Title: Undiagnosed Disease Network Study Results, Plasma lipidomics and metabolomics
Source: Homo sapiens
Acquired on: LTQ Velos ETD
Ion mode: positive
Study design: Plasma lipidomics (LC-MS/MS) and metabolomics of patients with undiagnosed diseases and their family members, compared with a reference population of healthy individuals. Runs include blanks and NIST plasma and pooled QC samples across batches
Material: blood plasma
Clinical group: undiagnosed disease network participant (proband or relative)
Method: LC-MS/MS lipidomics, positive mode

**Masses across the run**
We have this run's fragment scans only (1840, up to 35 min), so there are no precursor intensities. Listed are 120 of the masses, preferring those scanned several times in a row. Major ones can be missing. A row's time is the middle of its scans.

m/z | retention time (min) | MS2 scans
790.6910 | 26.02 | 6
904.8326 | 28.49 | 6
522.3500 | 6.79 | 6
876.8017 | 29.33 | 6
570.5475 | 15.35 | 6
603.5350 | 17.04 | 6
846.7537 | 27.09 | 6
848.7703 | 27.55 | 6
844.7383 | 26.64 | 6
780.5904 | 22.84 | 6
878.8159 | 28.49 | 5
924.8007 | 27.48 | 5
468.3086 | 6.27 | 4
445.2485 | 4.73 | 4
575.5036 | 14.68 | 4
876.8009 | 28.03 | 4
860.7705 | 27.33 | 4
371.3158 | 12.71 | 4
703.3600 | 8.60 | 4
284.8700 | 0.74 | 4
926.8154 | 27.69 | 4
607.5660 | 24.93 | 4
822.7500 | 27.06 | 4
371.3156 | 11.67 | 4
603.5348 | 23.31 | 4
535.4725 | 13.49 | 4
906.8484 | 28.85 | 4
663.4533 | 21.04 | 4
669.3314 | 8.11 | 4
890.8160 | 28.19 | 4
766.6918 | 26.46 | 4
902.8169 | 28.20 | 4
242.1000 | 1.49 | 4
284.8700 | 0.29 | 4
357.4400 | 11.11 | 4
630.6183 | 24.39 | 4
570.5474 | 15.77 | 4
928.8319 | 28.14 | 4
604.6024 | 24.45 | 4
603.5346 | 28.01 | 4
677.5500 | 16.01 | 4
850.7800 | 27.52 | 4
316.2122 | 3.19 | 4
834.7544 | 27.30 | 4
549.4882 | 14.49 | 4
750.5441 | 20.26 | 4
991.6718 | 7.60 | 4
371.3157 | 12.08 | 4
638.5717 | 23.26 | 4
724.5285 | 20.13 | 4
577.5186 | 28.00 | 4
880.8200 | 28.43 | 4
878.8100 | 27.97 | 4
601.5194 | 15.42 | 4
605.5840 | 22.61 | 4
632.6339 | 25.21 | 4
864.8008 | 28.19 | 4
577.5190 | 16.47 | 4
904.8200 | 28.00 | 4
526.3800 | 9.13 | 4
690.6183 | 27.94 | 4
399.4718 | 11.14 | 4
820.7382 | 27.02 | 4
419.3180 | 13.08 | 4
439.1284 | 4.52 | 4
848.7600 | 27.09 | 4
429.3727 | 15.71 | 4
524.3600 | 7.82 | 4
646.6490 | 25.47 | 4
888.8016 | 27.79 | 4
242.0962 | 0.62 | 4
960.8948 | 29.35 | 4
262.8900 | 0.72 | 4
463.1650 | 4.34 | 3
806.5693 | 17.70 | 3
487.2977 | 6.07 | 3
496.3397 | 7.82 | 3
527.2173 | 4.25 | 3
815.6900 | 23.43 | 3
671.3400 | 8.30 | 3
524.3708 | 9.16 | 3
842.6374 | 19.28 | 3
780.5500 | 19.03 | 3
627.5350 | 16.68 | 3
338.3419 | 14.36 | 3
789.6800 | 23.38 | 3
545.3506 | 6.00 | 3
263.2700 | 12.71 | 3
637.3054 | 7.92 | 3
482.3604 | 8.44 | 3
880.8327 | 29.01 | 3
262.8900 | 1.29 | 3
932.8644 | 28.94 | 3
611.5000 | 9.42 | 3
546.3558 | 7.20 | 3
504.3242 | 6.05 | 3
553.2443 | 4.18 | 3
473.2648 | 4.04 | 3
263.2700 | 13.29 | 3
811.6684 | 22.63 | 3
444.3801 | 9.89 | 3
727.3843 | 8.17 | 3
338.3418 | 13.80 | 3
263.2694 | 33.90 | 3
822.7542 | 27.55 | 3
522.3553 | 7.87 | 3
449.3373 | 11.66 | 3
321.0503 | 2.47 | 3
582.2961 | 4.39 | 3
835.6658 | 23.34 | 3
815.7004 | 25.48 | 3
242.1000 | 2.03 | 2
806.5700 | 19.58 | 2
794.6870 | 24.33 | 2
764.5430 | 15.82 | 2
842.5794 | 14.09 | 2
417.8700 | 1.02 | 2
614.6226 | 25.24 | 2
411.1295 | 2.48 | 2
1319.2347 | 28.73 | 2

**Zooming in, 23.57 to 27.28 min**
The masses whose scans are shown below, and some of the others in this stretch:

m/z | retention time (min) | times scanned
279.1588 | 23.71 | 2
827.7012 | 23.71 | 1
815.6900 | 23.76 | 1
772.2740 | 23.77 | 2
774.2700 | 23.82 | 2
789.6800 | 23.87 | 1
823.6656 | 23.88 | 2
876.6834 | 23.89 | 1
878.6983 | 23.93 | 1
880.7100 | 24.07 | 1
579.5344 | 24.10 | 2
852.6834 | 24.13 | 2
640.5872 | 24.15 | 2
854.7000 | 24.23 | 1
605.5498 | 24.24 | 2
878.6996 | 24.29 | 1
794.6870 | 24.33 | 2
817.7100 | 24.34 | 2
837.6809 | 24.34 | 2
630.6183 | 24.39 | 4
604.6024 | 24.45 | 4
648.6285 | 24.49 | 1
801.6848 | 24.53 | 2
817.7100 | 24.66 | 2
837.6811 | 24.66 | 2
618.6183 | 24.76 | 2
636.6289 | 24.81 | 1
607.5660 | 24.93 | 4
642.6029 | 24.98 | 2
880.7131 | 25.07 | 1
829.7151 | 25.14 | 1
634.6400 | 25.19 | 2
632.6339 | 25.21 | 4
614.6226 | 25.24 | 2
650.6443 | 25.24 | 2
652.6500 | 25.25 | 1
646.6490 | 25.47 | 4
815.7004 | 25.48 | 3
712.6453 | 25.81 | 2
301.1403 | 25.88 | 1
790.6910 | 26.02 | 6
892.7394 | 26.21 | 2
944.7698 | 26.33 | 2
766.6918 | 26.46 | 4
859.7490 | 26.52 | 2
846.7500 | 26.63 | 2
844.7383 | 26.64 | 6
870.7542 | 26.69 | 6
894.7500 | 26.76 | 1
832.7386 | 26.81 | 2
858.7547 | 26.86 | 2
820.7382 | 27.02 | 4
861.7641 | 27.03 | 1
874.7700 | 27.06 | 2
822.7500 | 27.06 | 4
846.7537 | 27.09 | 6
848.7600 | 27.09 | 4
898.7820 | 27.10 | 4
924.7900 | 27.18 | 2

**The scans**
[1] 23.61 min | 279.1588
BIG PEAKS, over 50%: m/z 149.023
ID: [M+H]+ of C16H22O4; a weak lead is Dibutyl phthalate, CCCCOC(=O)c1ccccc1C(=O)OCCCC or something close to it. (p = 0.52). Likely class: Benzene and substituted derivatives.
Peak formulas, by exact mass:
  149.023 C8H5O3+

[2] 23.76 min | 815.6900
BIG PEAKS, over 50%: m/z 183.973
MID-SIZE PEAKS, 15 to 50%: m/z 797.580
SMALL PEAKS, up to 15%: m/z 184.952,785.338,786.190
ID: Best ion formula, uncertain: C47H94N2O6P+. What was isolated is the M+2 isotope of that ion.

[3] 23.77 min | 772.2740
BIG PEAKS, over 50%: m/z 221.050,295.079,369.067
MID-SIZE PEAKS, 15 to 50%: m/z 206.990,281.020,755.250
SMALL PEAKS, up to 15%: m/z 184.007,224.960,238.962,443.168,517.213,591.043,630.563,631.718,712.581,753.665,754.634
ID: Reads as siloxane background ion. This scan alone may not settle the call. (p = 0.93)

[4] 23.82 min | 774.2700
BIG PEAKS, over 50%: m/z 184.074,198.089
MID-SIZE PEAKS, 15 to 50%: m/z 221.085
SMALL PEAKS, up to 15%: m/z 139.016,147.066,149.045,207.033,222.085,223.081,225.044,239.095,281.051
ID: Reads as siloxane background ion. This scan alone may not settle the call. (p = 0.93)

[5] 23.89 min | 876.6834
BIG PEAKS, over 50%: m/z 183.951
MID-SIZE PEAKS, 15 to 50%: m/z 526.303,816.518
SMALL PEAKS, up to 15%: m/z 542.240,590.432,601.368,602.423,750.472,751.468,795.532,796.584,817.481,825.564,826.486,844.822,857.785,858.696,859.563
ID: Best ion formula, uncertain: C52H95NO7P+. This scan alone may not settle the call. Some main peaks are unassigned, so the spectrum may be mixed.

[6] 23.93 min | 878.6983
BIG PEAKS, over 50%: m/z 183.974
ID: Best ion formula, uncertain: C52H97NO7P+. This scan alone may not settle the call. Some main peaks are unassigned, so the spectrum may be mixed.

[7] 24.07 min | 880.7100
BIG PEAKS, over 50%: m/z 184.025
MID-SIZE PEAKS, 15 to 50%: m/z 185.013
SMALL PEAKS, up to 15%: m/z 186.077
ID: Best ion formula, uncertain: C52H99NO7P+. This scan alone may not settle the call.

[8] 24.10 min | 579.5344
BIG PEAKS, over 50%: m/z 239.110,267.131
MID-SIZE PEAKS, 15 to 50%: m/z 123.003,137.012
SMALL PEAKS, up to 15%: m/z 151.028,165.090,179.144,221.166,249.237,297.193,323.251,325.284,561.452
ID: The ion is C37H71O4+. This scan alone may not settle the call.

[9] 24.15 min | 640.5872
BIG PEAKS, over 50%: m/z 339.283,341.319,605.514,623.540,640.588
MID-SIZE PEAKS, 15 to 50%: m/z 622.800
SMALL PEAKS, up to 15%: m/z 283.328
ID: Best ion formula, uncertain: C39H78NO5+. Some main peaks are unassigned, so the spectrum may be mixed.

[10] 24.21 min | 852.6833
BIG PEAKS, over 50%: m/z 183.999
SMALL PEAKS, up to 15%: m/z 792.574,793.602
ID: The ion is C50H95NO7P+. This scan alone may not settle the call.

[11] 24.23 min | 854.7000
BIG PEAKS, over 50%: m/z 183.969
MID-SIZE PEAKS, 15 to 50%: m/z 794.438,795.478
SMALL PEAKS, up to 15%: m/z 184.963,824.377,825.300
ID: Best ion formula, uncertain: C50H97NO7P+. This scan alone may not settle the call. Some main peaks are unassigned, so the spectrum may be mixed.

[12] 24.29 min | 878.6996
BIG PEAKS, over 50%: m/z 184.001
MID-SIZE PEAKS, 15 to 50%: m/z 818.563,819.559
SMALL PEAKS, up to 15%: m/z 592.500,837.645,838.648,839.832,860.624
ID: Probably PC O-44:5, C52H96NO7P, as [M+H]+. This scan alone may not settle the call. (p = 0.75).
Peak formulas, by exact mass:
  184.001 C3H7NO6P+

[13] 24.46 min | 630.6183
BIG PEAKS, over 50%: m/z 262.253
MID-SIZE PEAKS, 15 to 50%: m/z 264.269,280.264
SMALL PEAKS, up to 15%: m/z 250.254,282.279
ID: Tentatively the lipid Cer 42:2;O2 (C42H81NO3, [M+H-H2O]+). (p = 0.65).
Peak formulas, by exact mass:
  250.254 C17H32N+
  262.253 C18H32N+
  264.269 C18H34N+
  280.264 C18H34NO+
  282.279 C18H36NO+

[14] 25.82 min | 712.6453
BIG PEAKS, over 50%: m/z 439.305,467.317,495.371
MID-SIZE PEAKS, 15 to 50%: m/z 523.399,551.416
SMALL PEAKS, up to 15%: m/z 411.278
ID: The ion is C43H86NO6+. This scan alone may not settle the call. Some main peaks are unassigned, so the spectrum may be mixed.

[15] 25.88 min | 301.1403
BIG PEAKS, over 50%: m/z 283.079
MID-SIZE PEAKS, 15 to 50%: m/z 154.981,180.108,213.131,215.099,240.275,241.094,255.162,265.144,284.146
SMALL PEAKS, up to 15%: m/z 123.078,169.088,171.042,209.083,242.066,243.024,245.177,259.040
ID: Best ion formula, uncertain: C16H22NaO4+. This scan alone may not settle the call. Some main peaks are unassigned, so the spectrum may be mixed.

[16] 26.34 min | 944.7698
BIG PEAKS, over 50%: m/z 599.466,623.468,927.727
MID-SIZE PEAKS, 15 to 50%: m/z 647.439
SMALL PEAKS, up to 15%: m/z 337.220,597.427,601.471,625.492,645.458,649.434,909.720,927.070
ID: Likely formula C61H98O6 ([M+NH4]+, ion C61H102NO6+). This scan alone may not settle the call. (p = 0.79).
Peak formulas, by exact mass:
  599.466 C38H63O5+
  623.468 C40H63O5+

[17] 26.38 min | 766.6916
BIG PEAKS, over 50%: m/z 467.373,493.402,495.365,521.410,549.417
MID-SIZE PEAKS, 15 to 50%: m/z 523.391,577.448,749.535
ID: Best ion formula, uncertain: C47H92NO6+. Some main peaks are unassigned, so the spectrum may be mixed.

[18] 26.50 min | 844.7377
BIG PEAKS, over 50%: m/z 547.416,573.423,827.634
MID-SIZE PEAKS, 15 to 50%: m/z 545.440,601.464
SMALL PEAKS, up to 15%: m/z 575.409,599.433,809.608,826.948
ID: The ion is C53H98NO6+. This scan alone may not settle the call. Some main peaks are unassigned, so the spectrum may be mixed.

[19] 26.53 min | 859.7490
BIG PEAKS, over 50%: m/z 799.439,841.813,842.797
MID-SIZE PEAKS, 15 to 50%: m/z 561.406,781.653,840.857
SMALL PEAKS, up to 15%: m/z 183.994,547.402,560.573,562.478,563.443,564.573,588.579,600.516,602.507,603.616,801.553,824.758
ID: Best ion formula, uncertain: C53H99N2O6+. Another ion of the same compound would help confirm this.

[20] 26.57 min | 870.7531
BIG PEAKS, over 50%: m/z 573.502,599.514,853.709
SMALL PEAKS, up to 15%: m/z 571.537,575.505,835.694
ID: Best ion formula, uncertain: C55H100NO6+.

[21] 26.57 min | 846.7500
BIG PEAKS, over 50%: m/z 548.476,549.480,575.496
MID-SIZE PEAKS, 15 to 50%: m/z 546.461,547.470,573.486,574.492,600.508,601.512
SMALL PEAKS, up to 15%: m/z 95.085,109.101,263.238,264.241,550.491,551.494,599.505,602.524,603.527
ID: Low-mass fragments fit 109.101 C8H13+, 95.085 C7H11+. Formula: undetermined. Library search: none.

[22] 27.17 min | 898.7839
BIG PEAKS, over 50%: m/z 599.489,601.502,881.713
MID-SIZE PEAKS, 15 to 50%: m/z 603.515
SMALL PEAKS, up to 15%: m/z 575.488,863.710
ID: Best ion formula, uncertain: C57H104NO6+.

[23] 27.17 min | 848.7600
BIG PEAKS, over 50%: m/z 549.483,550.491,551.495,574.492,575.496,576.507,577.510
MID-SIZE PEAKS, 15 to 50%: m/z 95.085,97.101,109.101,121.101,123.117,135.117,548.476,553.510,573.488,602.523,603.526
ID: The ion is C53H100NO6+. What was isolated is the M+2 isotope of that ion.

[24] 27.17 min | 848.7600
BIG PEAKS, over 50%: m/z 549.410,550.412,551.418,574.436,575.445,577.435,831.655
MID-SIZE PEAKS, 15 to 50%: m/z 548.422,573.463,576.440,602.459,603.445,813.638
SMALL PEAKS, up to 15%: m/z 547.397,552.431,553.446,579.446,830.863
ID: Best ion formula, uncertain: C53H100NO6+. What was isolated is the M+2 isotope of that ion.

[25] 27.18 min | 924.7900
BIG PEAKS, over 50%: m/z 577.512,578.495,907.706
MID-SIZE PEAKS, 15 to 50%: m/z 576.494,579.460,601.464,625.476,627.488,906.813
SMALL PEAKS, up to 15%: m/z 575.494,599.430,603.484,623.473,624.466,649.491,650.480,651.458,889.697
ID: The ion is C59H104NO6+. What was isolated is the M+2 isotope of that ion.

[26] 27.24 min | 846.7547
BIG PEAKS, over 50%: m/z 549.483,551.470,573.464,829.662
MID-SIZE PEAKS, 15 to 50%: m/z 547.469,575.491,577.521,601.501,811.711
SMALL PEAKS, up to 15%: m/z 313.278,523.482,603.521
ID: The ion is C53H100NO6+. This scan alone may not settle the call.

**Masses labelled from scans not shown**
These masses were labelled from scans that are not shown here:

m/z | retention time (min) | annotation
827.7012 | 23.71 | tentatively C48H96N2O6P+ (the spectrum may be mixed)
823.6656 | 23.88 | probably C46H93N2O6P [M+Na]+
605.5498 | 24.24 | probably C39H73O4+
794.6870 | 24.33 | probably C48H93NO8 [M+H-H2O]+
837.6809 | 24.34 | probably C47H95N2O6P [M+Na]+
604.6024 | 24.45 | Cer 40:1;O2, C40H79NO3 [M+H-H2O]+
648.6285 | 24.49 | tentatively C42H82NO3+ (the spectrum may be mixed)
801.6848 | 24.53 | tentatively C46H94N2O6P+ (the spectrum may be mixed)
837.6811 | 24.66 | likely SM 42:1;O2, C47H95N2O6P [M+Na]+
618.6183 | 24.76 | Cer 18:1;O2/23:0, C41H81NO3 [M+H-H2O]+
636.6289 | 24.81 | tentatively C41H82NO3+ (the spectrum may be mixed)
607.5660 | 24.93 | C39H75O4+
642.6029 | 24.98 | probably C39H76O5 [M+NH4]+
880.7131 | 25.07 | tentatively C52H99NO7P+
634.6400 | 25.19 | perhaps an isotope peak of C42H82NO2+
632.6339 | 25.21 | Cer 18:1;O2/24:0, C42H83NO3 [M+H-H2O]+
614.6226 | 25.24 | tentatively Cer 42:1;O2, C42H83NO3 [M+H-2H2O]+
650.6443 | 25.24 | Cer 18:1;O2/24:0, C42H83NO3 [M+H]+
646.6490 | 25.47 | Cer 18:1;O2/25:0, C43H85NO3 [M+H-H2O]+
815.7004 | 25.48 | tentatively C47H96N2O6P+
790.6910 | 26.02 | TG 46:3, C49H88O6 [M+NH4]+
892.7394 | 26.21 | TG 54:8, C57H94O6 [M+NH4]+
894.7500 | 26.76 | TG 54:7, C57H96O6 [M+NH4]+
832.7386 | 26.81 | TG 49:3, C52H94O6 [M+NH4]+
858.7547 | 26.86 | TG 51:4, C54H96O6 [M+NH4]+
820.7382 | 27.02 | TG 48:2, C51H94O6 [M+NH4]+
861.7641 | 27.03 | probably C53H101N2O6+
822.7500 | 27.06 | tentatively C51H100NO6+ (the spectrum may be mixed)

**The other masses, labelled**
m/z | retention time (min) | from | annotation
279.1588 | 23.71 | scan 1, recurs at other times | tentatively Dibutyl phthalate or an isomer, C16H22O4 [M+H]+, usually a lab contaminant (perhaps background, or a peak's tail)
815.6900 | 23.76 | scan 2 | perhaps an isotope peak of C47H94N2O6P+
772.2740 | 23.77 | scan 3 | probably a siloxane background ion
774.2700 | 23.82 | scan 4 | probably a siloxane background ion
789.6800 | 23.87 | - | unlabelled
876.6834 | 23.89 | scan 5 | tentatively C52H95NO7P+ (the spectrum may be mixed)
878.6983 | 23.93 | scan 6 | tentatively C52H97NO7P+ (the spectrum may be mixed)
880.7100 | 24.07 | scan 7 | tentatively C52H99NO7P+
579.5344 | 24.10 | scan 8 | probably C37H71O4+
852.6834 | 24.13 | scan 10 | probably C50H95NO7P+
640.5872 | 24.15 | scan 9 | tentatively C39H78NO5+ (the spectrum may be mixed)
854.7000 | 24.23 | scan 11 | tentatively C50H97NO7P+ (the spectrum may be mixed)
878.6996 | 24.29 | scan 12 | likely PC O-44:5, C52H96NO7P [M+H]+
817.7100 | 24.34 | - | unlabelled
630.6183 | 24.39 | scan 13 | tentatively Cer 42:2;O2, C42H81NO3 [M+H-H2O]+
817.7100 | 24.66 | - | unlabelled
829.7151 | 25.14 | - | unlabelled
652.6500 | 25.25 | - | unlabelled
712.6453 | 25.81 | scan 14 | probably C43H86NO6+ (the spectrum may be mixed)
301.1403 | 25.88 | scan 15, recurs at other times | tentatively C16H22NaO4+ (the spectrum may be mixed) (perhaps background, or a peak's tail)
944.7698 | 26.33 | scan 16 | probably C61H98O6 [M+NH4]+
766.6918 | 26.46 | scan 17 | tentatively C47H92NO6+ (the spectrum may be mixed)
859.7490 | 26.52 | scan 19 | tentatively C53H99N2O6+
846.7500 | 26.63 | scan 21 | unlabelled
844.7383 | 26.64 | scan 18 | probably C53H98NO6+ (the spectrum may be mixed)
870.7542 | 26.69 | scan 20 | tentatively C55H100NO6+
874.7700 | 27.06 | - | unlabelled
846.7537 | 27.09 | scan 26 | probably C53H100NO6+
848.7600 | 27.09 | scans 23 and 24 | perhaps an isotope peak of C53H100NO6+
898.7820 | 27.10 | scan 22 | tentatively C57H104NO6+
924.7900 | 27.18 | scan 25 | perhaps an isotope peak of C59H104NO6+